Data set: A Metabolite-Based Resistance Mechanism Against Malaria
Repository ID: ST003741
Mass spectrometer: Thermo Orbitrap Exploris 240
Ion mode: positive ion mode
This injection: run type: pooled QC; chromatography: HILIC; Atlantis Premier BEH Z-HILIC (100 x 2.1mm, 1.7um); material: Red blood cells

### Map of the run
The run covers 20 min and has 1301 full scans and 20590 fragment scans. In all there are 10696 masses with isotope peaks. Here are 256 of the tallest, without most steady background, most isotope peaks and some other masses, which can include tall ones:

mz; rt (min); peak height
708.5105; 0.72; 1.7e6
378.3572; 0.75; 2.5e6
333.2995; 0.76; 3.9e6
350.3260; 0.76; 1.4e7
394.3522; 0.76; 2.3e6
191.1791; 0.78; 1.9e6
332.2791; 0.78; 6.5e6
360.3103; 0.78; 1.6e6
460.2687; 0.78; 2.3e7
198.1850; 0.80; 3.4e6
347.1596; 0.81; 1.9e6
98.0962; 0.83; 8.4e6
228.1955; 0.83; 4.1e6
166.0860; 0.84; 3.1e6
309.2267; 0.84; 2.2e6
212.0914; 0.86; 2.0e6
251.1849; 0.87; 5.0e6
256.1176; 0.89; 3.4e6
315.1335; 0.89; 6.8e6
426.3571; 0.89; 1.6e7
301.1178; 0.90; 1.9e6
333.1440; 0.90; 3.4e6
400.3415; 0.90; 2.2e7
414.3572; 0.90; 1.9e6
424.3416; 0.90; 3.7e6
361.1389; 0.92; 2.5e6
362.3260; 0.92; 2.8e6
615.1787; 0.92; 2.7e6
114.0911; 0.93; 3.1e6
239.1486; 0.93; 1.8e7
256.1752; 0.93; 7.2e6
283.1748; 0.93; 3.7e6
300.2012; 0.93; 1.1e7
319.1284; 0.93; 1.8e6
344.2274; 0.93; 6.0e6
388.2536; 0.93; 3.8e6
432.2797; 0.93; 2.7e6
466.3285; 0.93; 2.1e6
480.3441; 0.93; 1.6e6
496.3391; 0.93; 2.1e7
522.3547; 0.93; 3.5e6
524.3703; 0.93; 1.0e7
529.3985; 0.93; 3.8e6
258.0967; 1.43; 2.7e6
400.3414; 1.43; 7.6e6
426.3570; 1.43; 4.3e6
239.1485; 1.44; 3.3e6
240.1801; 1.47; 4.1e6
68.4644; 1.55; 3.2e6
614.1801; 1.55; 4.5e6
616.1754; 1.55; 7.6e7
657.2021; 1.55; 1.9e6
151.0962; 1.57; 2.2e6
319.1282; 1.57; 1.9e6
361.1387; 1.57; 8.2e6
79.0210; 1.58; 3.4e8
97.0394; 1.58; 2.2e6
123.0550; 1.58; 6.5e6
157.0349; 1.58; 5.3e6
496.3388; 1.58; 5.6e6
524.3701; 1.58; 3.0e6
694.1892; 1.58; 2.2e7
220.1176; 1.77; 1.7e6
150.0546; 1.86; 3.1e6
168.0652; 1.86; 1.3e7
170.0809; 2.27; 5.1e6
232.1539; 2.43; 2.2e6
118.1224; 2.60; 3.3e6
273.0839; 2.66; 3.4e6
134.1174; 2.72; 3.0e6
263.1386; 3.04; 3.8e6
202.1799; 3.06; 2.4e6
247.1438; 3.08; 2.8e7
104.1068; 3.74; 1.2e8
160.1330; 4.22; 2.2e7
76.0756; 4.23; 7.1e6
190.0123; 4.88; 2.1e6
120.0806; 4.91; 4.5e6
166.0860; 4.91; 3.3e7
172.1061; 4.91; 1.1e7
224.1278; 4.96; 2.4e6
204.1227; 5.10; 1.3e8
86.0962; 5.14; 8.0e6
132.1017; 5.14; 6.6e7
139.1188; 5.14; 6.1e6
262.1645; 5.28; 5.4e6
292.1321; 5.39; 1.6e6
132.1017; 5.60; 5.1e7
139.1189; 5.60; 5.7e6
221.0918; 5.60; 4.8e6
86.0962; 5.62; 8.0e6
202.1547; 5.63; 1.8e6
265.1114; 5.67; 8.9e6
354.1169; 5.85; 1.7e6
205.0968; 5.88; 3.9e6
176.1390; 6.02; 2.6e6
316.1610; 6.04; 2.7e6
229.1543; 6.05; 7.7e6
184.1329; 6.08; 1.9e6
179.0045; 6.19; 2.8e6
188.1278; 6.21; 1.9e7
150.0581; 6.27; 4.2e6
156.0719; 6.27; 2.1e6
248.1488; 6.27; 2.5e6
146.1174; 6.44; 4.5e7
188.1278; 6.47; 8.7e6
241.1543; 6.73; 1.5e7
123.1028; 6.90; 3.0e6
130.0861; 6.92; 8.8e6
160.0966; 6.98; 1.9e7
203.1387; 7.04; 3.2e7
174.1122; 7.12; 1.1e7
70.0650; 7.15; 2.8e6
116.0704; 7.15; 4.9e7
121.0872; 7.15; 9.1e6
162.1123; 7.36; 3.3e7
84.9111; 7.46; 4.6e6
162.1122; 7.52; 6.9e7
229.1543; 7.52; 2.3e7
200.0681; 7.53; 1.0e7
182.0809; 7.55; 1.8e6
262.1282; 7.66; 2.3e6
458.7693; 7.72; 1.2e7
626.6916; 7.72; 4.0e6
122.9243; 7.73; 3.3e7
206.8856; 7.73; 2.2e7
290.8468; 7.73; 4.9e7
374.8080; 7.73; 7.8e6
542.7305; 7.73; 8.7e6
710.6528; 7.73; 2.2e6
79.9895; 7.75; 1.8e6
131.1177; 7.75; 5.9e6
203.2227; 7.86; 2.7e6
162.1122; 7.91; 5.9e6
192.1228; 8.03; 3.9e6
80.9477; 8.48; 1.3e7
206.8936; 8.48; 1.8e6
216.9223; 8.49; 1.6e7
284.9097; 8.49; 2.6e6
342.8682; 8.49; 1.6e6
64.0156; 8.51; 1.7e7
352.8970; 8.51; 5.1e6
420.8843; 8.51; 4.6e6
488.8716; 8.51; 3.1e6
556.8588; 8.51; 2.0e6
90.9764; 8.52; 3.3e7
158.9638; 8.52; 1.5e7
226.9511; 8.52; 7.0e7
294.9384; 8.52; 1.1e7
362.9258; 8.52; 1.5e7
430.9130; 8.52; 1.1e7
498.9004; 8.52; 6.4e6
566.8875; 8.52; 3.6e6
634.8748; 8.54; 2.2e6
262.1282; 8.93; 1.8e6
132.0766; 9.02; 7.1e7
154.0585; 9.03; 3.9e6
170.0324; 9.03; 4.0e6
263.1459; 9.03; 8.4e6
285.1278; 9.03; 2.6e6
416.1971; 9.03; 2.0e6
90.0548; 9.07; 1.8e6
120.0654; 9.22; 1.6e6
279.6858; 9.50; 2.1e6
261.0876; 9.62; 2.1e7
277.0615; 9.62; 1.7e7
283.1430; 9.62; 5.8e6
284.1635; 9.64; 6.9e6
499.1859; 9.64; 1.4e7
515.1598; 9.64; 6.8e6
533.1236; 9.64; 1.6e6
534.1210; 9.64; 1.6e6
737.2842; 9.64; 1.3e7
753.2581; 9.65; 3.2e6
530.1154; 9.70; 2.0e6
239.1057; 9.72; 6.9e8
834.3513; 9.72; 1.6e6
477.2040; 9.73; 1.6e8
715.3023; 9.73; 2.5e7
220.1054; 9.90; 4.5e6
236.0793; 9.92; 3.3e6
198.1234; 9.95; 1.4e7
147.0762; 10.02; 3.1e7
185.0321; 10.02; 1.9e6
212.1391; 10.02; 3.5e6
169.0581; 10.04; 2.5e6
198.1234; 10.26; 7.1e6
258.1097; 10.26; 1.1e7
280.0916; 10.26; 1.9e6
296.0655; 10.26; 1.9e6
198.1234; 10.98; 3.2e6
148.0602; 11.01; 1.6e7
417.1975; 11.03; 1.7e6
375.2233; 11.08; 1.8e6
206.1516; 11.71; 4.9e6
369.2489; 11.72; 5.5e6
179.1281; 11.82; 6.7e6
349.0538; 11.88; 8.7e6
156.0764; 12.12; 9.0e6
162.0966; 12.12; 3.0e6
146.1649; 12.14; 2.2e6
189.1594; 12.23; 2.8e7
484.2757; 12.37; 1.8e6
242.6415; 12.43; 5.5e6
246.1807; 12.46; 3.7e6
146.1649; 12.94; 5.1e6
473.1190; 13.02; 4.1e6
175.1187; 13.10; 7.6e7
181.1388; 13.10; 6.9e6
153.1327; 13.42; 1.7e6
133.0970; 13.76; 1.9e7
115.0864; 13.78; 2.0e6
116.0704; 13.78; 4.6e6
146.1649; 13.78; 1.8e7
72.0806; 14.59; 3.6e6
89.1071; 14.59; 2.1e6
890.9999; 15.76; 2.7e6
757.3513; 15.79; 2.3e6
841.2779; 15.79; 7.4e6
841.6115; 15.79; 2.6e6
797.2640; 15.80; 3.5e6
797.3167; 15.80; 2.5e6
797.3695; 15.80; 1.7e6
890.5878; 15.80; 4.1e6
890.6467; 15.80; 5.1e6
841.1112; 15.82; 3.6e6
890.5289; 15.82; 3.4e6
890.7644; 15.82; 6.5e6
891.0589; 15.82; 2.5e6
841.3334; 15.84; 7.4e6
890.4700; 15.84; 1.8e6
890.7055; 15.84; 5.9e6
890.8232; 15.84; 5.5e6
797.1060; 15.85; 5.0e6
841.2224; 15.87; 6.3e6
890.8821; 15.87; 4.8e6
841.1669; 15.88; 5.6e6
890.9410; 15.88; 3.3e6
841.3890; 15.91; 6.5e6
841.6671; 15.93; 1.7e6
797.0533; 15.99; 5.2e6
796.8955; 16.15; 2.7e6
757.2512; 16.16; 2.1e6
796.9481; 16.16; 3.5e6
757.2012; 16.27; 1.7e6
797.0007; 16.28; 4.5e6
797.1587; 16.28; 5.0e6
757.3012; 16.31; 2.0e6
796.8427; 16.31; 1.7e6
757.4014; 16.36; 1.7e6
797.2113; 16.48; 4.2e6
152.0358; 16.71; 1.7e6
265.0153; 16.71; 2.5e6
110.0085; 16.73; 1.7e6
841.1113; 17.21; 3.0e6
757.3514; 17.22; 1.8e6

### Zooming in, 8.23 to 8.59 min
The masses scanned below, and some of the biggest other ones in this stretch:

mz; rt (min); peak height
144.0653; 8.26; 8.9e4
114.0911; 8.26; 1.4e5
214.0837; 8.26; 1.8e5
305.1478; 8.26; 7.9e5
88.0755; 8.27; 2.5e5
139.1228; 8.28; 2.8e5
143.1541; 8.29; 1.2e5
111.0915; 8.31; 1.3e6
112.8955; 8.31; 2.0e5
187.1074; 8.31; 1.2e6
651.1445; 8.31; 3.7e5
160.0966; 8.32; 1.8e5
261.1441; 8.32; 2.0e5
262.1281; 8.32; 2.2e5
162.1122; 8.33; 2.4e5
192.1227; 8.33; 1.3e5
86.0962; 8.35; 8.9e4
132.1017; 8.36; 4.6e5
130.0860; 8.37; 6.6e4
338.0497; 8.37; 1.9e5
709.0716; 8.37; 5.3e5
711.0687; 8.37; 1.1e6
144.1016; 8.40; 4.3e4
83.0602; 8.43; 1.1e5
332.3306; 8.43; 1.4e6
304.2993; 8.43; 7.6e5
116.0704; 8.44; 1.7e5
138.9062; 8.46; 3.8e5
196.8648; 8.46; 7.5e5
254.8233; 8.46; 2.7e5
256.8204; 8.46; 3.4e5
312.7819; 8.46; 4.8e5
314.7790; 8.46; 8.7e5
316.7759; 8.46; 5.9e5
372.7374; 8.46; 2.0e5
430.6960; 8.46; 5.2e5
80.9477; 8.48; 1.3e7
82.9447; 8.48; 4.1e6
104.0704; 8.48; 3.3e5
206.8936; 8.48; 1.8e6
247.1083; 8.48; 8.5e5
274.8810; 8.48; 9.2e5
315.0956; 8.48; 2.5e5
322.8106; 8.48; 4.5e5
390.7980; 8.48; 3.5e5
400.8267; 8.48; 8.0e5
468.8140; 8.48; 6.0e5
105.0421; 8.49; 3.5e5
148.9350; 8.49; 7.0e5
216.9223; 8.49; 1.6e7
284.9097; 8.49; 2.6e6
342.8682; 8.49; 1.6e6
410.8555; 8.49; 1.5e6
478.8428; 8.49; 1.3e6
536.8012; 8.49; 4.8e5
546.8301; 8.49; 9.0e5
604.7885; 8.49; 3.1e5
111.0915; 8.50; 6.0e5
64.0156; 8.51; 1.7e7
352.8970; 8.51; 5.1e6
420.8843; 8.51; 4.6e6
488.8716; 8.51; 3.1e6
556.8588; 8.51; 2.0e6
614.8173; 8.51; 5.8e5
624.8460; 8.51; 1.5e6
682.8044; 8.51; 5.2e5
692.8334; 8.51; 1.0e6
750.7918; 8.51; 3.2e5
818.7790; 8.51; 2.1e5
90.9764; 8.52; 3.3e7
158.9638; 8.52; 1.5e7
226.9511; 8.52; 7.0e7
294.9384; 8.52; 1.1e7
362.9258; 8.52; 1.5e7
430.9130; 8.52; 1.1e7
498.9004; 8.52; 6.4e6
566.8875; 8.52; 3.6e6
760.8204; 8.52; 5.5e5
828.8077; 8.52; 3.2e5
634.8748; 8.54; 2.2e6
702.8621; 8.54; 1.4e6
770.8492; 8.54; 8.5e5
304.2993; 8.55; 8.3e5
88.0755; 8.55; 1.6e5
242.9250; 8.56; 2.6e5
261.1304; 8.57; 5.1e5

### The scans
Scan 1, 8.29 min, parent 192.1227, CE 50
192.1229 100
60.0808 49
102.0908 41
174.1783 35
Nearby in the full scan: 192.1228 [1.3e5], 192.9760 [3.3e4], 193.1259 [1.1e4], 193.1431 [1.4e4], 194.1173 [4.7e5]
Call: The ion is C8H18NO4+. (p = 0.98).
Annotated peaks: 60.0808 C3H10N+ loss of C5H8O4; 102.0908 C5H12NO+ loss of C3H6O3; 192.1229 precursor

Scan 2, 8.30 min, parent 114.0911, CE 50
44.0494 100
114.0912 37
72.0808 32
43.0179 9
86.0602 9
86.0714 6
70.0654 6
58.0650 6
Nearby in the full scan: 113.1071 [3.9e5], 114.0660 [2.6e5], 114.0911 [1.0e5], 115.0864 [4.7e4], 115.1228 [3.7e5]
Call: The ion is C6H12NO+. (p = 0.97).
Annotated peaks: 43.0179 C2H3O+ loss of C4H9N; 44.0494 C2H6N+ loss of C4H6O; 58.0650 C3H8N+ loss of C3H4O; 70.0654 C4H8N+ loss of C2H4O; 72.0808 C4H10N+ loss of C2H2O; 86.0602 C4H8NO+ loss of C2H4; 114.0912 precursor

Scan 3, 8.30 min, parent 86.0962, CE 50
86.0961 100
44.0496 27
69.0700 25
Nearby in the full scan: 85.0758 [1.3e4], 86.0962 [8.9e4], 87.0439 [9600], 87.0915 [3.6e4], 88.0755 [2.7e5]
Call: The ion is C5H12N+. Possibly formed in the source. (p = 1.00).
Annotated peaks: 44.0496 C2H6N+ loss of C3H6; 69.0700 C5H9+ loss of NH3; 86.0961 precursor

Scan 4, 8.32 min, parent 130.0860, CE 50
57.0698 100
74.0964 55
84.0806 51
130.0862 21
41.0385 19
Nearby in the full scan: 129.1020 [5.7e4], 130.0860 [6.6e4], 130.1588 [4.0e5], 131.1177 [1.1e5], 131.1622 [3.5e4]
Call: Likely formula C6H11NO2 ([M+H]+, ion C6H12NO2+). (p = 0.96).
Annotated peaks: 41.0385 C3H5+ loss of C3H7NO2; 57.0698 C4H9+ loss of C2H3NO2; 74.0964 C4H12N+ loss of C2O2; 84.0806 C5H10N+ loss of CH2O2; 130.0862 precursor
Structure candidates for C6H11NO2 [M+H]+, most likely first: Pipecolic acid, O=C(O)C1CCCCN1, p=21%; 2-imino-4-methylpentanoic acid, CC(C)CC(=N)C(=O)O, p=3%; something else, p=76%

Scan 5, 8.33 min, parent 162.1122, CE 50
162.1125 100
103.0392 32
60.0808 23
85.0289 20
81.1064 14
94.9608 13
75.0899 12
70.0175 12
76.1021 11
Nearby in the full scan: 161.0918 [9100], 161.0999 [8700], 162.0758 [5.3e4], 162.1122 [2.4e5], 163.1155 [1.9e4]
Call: The ion is C7H16NO3+. (p = 1.00).
Annotated peaks: 60.0808 C3H10N+ loss of C4H6O3; 85.0289 C4H5O2+; 103.0392 C4H7O3+ loss of C3H9N; 162.1125 precursor

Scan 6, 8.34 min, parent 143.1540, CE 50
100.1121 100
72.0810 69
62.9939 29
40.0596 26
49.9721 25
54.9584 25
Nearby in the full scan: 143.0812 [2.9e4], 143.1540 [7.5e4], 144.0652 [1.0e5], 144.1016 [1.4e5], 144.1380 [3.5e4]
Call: The ion is C8H19N2+. (p = 0.97).
Annotated peaks: 72.0810 C4H10N+ loss of C4H9N; 100.1121 C6H14N+ loss of C2H5N

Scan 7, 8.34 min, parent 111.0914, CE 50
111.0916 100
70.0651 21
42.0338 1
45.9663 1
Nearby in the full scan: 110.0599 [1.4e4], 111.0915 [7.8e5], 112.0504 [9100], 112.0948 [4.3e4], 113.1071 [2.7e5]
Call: The ion is C6H11N2+. (p = 0.99).
Annotated peaks: 42.0338 C2H4N+ loss of C4H7N; 70.0651 C4H8N+ loss of C2H3N; 111.0916 precursor

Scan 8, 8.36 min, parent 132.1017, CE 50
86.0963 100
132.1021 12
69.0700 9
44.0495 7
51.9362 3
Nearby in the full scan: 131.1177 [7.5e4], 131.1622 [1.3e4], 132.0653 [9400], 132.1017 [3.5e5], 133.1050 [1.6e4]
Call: The ion is C6H14NO2+. (p = 1.00).
Annotated peaks: 44.0495 C2H6N+ loss of C4H8O2; 69.0700 C5H9+ loss of CH5NO2; 86.0963 C5H12N+ loss of CH2O2; 132.1021 precursor

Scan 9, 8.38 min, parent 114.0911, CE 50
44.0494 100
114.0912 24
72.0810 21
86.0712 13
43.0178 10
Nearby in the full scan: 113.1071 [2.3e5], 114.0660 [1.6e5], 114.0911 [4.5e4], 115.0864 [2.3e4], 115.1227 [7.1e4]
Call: The ion is C6H12NO+. (p = 0.97).
Annotated peaks: 43.0178 C2H3O+ loss of C4H9N; 44.0494 C2H6N+ loss of C4H6O; 72.0810 C4H10N+ loss of C2H2O; 114.0912 precursor

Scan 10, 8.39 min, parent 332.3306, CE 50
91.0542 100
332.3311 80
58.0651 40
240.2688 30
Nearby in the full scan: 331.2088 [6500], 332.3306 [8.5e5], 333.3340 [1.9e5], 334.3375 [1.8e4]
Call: The ion is C23H42N+. (p = 1.00). Likely class: Benzene and substituted derivatives.
Annotated peaks: 58.0651 C3H8N+; 91.0542 C7H7+; 240.2688 C16H34N+ loss of C7H8; 332.3311 precursor

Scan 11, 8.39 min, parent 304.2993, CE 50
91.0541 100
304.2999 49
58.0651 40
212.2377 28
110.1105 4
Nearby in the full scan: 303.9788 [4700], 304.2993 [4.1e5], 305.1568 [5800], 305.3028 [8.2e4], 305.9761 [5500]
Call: Benzododecinium, CCCCCCCCCCCC[N+](C)(C)Cc1ccccc1 or a close isomer (C21H38N, [M]+). (p = 0.97). Likely class: Benzene and substituted derivatives.
Annotated peaks: 58.0651 C3H8N+; 91.0541 C7H7+; 212.2377 C14H30N+ loss of C7H8; 304.2999 precursor

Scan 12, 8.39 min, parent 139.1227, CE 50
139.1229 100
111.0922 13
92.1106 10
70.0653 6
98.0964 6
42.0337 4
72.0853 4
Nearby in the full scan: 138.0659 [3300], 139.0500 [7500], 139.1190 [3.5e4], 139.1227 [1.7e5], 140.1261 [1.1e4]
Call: The ion is C8H15N2+. (p = 1.00).
Annotated peaks: 42.0337 C2H4N+ loss of C6H11N; 70.0653 C4H8N+ loss of C4H7N; 98.0964 C6H12N+ loss of C2H3N; 111.0922 C6H11N2+ loss of C2H4; 139.1229 precursor

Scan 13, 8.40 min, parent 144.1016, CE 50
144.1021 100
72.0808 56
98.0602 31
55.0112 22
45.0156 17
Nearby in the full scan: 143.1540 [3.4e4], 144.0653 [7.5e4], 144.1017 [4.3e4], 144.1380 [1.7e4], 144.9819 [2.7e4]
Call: The ion is C7H14NO2+. (p = 1.00).
Annotated peaks: 72.0808 C4H10N+ loss of C3H4O2; 98.0602 C5H8NO+ loss of C2H6O; 144.1021 precursor

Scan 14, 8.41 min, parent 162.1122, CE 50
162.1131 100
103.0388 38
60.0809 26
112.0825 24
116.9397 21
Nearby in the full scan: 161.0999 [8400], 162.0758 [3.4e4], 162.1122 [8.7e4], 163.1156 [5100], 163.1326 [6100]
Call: The ion is C7H16NO3+. (p = 1.00).
Annotated peaks: 60.0809 C3H10N+ loss of C4H6O3; 103.0388 C4H7O3+ loss of C3H9N; 162.1131 precursor

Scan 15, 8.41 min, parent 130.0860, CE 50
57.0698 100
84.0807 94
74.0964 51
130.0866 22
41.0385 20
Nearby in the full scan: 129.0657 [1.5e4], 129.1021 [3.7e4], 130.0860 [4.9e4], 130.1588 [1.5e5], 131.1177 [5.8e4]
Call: Likely formula C6H11NO2 ([M+H]+, ion C6H12NO2+). (p = 0.96).
Annotated peaks: 41.0385 C3H5+ loss of C3H7NO2; 57.0698 C4H9+ loss of C2H3NO2; 74.0964 C4H12N+ loss of C2O2; 84.0807 C5H10N+ loss of CH2O2; 130.0866 precursor
Structure candidates for C6H11NO2 [M+H]+, most likely first: Pipecolic acid, O=C(O)C1CCCCN1, p=21%; 2-imino-4-methylpentanoic acid, CC(C)CC(=N)C(=O)O, p=3%; something else, p=76%

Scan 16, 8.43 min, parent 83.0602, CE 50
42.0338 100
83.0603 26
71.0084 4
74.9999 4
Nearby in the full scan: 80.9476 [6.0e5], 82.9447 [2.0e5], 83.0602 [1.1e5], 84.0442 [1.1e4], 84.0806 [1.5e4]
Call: The ion is C4H7N2+. (p = 1.00).
Annotated peaks: 42.0338 C2H4N+ loss of C2H3N; 83.0603 precursor

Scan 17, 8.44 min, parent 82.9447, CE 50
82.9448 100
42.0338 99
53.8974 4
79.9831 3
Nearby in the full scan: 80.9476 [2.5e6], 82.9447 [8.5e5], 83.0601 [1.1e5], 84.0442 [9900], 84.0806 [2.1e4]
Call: Ion formula probably CHCl2+. Possibly formed in the source.

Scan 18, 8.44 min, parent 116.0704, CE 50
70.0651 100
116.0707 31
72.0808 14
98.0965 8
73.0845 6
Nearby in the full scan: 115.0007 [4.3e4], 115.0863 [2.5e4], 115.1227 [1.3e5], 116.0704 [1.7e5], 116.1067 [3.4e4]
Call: Proline, O=C(O)C1CCCN1; C5H9NO2, [M+H]+. No standard was run. (p = 0.96). Likely class: Carboxylic acids and derivatives.
Annotated peaks: 70.0651 C4H8N+ pyrrolinium (proline/pyrrolidine immonium); 72.0808 C4H10N+ loss of CO2; 116.0707 precursor
Structure candidates for C5H9NO2 [M+H]+, most likely first: Proline, O=C(O)C1CCCN1, p=96%; something else, p=4%

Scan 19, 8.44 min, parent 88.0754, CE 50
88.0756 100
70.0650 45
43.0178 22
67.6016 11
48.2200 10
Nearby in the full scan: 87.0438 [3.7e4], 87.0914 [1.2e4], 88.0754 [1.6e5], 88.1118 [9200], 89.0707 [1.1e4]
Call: Likely formula C4H9NO ([M+H]+, ion C4H10NO+). (p = 0.88).
Annotated peaks: 43.0178 C2H3O+ loss of C2H7N; 70.0650 C4H8N+ loss of H2O; 88.0756 precursor
Structure candidates for C4H9NO [M+H]+, most likely first: Dimethylacetamide, CC(=O)N(C)C, p=24%; 3-aminobutan-2-one, CC(=O)C(C)N, p=7%; pyrrolidin-3-ol, OC1CCNC1, p=4%; 2-(1-Aziridinyl)ethanol, OCCN1CC1, p=3%; something else, p=62%

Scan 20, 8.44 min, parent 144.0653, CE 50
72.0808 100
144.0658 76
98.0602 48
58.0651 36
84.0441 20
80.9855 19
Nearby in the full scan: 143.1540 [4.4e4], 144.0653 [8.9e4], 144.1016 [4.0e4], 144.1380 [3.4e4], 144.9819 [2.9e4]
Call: The ion is C6H10NO3+. (p = 1.00).
Annotated peaks: 58.0651 C3H8N+ loss of C3H2O3; 72.0808 C4H10N+ loss of C2O3; 84.0441 C4H6NO+ loss of C2H4O2; 98.0602 C5H8NO+ loss of CH2O2; 144.0658 precursor

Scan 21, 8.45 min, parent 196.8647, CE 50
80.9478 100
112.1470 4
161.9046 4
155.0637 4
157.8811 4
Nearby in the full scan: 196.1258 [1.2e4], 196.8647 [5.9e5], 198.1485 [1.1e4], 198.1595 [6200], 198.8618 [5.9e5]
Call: Reads as inorganic or metal-containing ion. (p = 0.65)

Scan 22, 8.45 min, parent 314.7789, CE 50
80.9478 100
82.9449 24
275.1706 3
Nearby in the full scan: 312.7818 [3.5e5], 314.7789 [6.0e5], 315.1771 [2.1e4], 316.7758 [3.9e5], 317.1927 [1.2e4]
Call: Reads as inorganic or metal-containing ion. A better scan would help confirm this. (p = 0.78)

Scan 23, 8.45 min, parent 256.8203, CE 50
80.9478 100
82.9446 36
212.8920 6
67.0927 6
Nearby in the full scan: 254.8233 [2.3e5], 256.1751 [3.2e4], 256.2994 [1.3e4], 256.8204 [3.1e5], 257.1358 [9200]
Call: Reads as inorganic or metal-containing ion. (p = 0.65)

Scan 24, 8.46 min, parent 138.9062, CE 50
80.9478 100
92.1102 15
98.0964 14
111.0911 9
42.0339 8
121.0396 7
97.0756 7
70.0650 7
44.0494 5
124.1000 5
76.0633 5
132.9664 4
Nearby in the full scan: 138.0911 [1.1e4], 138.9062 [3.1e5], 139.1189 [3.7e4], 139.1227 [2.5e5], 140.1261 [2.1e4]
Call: Not annotated.

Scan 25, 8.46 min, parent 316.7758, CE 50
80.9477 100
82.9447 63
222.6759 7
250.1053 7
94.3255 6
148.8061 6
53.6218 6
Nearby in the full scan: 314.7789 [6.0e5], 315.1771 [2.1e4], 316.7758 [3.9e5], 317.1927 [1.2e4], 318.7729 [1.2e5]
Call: Reads as inorganic or metal-containing ion. A better scan would help confirm this. (p = 0.78)

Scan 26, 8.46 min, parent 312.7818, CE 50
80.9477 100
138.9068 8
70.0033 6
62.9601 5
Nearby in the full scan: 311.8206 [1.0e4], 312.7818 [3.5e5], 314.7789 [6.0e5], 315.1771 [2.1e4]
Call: Reads as inorganic or metal-containing ion. (p = 0.65)

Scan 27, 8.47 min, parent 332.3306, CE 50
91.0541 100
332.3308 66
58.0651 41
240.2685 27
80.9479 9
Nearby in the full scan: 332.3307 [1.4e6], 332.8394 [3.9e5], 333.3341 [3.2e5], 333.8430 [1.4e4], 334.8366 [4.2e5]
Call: The ion is C23H42N+. (p = 1.00). Likely class: Benzene and substituted derivatives.
Annotated peaks: 58.0651 C3H8N+; 91.0541 C7H7+; 240.2685 C16H34N+ loss of C7H8; 332.3308 precursor

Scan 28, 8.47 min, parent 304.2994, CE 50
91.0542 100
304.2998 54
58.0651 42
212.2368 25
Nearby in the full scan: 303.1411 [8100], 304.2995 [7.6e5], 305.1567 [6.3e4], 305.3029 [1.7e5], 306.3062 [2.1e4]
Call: Benzododecinium, CCCCCCCCCCCC[N+](C)(C)Cc1ccccc1 or a close isomer (C21H38N, [M]+). (p = 0.97). Likely class: Benzene and substituted derivatives.
Annotated peaks: 58.0651 C3H8N+; 91.0542 C7H7+; 212.2368 C14H30N+ loss of C7H8; 304.2998 precursor

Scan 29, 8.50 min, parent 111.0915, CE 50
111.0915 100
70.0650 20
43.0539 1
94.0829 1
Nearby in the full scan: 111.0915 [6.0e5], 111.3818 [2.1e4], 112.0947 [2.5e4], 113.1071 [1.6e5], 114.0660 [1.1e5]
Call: The ion is C6H11N2+. (p = 0.99).
Annotated peaks: 43.0539 C3H7+ loss of C3H4N2; 70.0650 C4H8N+ loss of C2H3N; 111.0915 precursor

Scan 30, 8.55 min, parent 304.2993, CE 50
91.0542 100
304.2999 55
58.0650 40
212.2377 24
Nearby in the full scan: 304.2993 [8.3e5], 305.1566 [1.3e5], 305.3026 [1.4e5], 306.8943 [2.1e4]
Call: The ion is C21H38N+. (p = 1.00). Likely class: Benzene and substituted derivatives.
Annotated peaks: 58.0650 C3H8N+; 91.0542 C7H7+; 212.2377 C14H30N+ loss of C7H8; 304.2999 precursor

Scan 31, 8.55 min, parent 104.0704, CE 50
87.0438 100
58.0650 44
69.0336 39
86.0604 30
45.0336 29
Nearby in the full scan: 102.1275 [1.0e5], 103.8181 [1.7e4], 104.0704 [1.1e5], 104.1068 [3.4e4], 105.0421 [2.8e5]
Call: [M+H]+, C4H9NO2, NCCCC(=O)O, gamma-Aminobutyric acid [level 2] The isomer 3-aminoisobutanoic acid (CC(CN)C(=O)O) fits about as well. Class: Organic acids and derivatives / Carboxylic acids and derivatives.
Annotated peaks: 45.0336 C2H5O+ loss of C2H5NO; 58.0650 C3H8N+ loss of CH2O2; 69.0336 C4H5O+ loss of H2O + NH3; 86.0604 C4H8NO+ loss of H2O; 87.0438 C4H7O2+ loss of NH3

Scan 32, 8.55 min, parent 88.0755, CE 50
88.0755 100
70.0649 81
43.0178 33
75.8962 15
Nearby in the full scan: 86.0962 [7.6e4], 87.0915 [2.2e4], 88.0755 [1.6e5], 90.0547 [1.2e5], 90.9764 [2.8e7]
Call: Likely formula C4H9NO ([M+H]+, ion C4H10NO+). (p = 0.91).
Annotated peaks: 43.0178 C2H3O+ loss of C2H7N; 70.0649 C4H8N+ loss of H2O; 88.0755 precursor
Structure candidates for C4H9NO [M+H]+, most likely first: 3-aminobut-3-en-2-ol, C=C(N)C(C)O, p=15%; 2-(1-Aziridinyl)ethanol, OCCN1CC1, p=7%; (1-methylaziridin-2-yl)methanol, CN1CC1CO, p=4%; something else, p=74%

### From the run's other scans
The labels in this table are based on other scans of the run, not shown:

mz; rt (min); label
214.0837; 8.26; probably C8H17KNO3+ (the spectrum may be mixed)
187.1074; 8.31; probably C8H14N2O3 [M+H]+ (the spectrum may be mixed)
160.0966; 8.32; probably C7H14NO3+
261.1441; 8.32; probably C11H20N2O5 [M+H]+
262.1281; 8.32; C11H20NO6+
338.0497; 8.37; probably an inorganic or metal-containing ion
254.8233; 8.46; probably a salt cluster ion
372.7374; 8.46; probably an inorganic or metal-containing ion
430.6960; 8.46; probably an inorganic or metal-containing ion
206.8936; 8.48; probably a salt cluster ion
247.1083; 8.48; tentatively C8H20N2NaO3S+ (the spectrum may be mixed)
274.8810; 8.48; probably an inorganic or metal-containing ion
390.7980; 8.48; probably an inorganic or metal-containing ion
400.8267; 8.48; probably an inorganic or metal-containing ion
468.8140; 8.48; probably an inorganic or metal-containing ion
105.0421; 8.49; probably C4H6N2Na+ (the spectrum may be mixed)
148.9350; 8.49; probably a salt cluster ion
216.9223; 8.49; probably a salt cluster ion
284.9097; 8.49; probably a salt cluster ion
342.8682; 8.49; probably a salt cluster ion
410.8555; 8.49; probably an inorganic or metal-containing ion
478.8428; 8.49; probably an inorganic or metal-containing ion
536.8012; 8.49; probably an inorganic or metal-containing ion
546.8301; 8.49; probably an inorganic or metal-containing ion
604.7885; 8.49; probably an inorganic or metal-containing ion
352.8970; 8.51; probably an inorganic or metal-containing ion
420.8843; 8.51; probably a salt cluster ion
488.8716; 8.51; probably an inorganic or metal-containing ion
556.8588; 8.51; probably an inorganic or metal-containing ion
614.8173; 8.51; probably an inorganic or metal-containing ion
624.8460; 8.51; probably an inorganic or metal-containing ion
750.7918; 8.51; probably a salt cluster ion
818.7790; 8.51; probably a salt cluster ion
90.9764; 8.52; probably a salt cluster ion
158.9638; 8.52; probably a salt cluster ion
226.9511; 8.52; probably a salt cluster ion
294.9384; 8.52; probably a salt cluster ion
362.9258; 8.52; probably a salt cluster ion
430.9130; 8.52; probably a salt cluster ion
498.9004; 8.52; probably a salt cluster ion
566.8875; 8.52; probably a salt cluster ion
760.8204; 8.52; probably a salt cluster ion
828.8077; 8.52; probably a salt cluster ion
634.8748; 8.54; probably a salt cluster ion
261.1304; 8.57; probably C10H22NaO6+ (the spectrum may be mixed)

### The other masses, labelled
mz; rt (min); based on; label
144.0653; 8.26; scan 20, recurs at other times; C6H10NO3+ (perhaps background, or a peak's tail)
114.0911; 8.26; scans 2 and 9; C6H12NO+
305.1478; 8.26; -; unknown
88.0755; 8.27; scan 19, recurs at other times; probably C4H9NO [M+H]+ (perhaps background, or a peak's tail)
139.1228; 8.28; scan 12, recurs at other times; C8H15N2+ (perhaps background, or a peak's tail)
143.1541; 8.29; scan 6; C8H19N2+
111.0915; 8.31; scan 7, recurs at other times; C6H11N2+ (perhaps background, or a peak's tail)
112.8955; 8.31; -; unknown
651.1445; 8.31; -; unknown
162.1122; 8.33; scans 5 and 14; C7H16NO3+
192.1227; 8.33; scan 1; C8H18NO4+
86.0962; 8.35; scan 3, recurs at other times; C5H12N+ (perhaps background, or a peak's tail)
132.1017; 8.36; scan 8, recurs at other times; C6H14NO2+ (perhaps background, or a peak's tail)
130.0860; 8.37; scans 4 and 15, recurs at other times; probably C6H11NO2 [M+H]+ (perhaps background, or a peak's tail)
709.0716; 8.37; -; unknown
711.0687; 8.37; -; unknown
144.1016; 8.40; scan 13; C7H14NO2+
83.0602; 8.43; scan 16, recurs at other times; C4H7N2+ (perhaps background, or a peak's tail)
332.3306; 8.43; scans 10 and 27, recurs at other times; C23H42N+ (perhaps background, or a peak's tail)
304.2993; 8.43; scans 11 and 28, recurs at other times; Benzododecinium or an isomer, C21H38N [M]+, usually a lab contaminant (perhaps background, or a peak's tail)
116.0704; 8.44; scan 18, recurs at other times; Proline, C5H9NO2 [M+H]+ (perhaps background, or a peak's tail)
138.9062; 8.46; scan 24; unknown
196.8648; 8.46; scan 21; probably an inorganic or metal-containing ion
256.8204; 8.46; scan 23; probably an inorganic or metal-containing ion
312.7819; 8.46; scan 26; probably an inorganic or metal-containing ion
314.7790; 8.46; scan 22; probably an inorganic or metal-containing ion
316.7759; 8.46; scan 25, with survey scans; probably an isotope peak of 314.7790
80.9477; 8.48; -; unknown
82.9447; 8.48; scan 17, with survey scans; probably an isotope peak of 80.9477, and not the ion that its scan alone suggests
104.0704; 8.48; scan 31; putatively gamma-Aminobutyric acid or an isomer, C4H9NO2 [M+H]+
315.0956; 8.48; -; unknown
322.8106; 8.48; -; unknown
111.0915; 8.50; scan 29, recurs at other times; C6H11N2+ (perhaps background, or a peak's tail)
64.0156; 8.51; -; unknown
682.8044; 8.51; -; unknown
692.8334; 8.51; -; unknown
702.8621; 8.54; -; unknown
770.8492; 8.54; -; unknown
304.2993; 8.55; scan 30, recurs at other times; C21H38N+ (perhaps background, or a peak's tail)
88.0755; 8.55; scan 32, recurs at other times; probably C4H9NO [M+H]+ (perhaps background, or a peak's tail)
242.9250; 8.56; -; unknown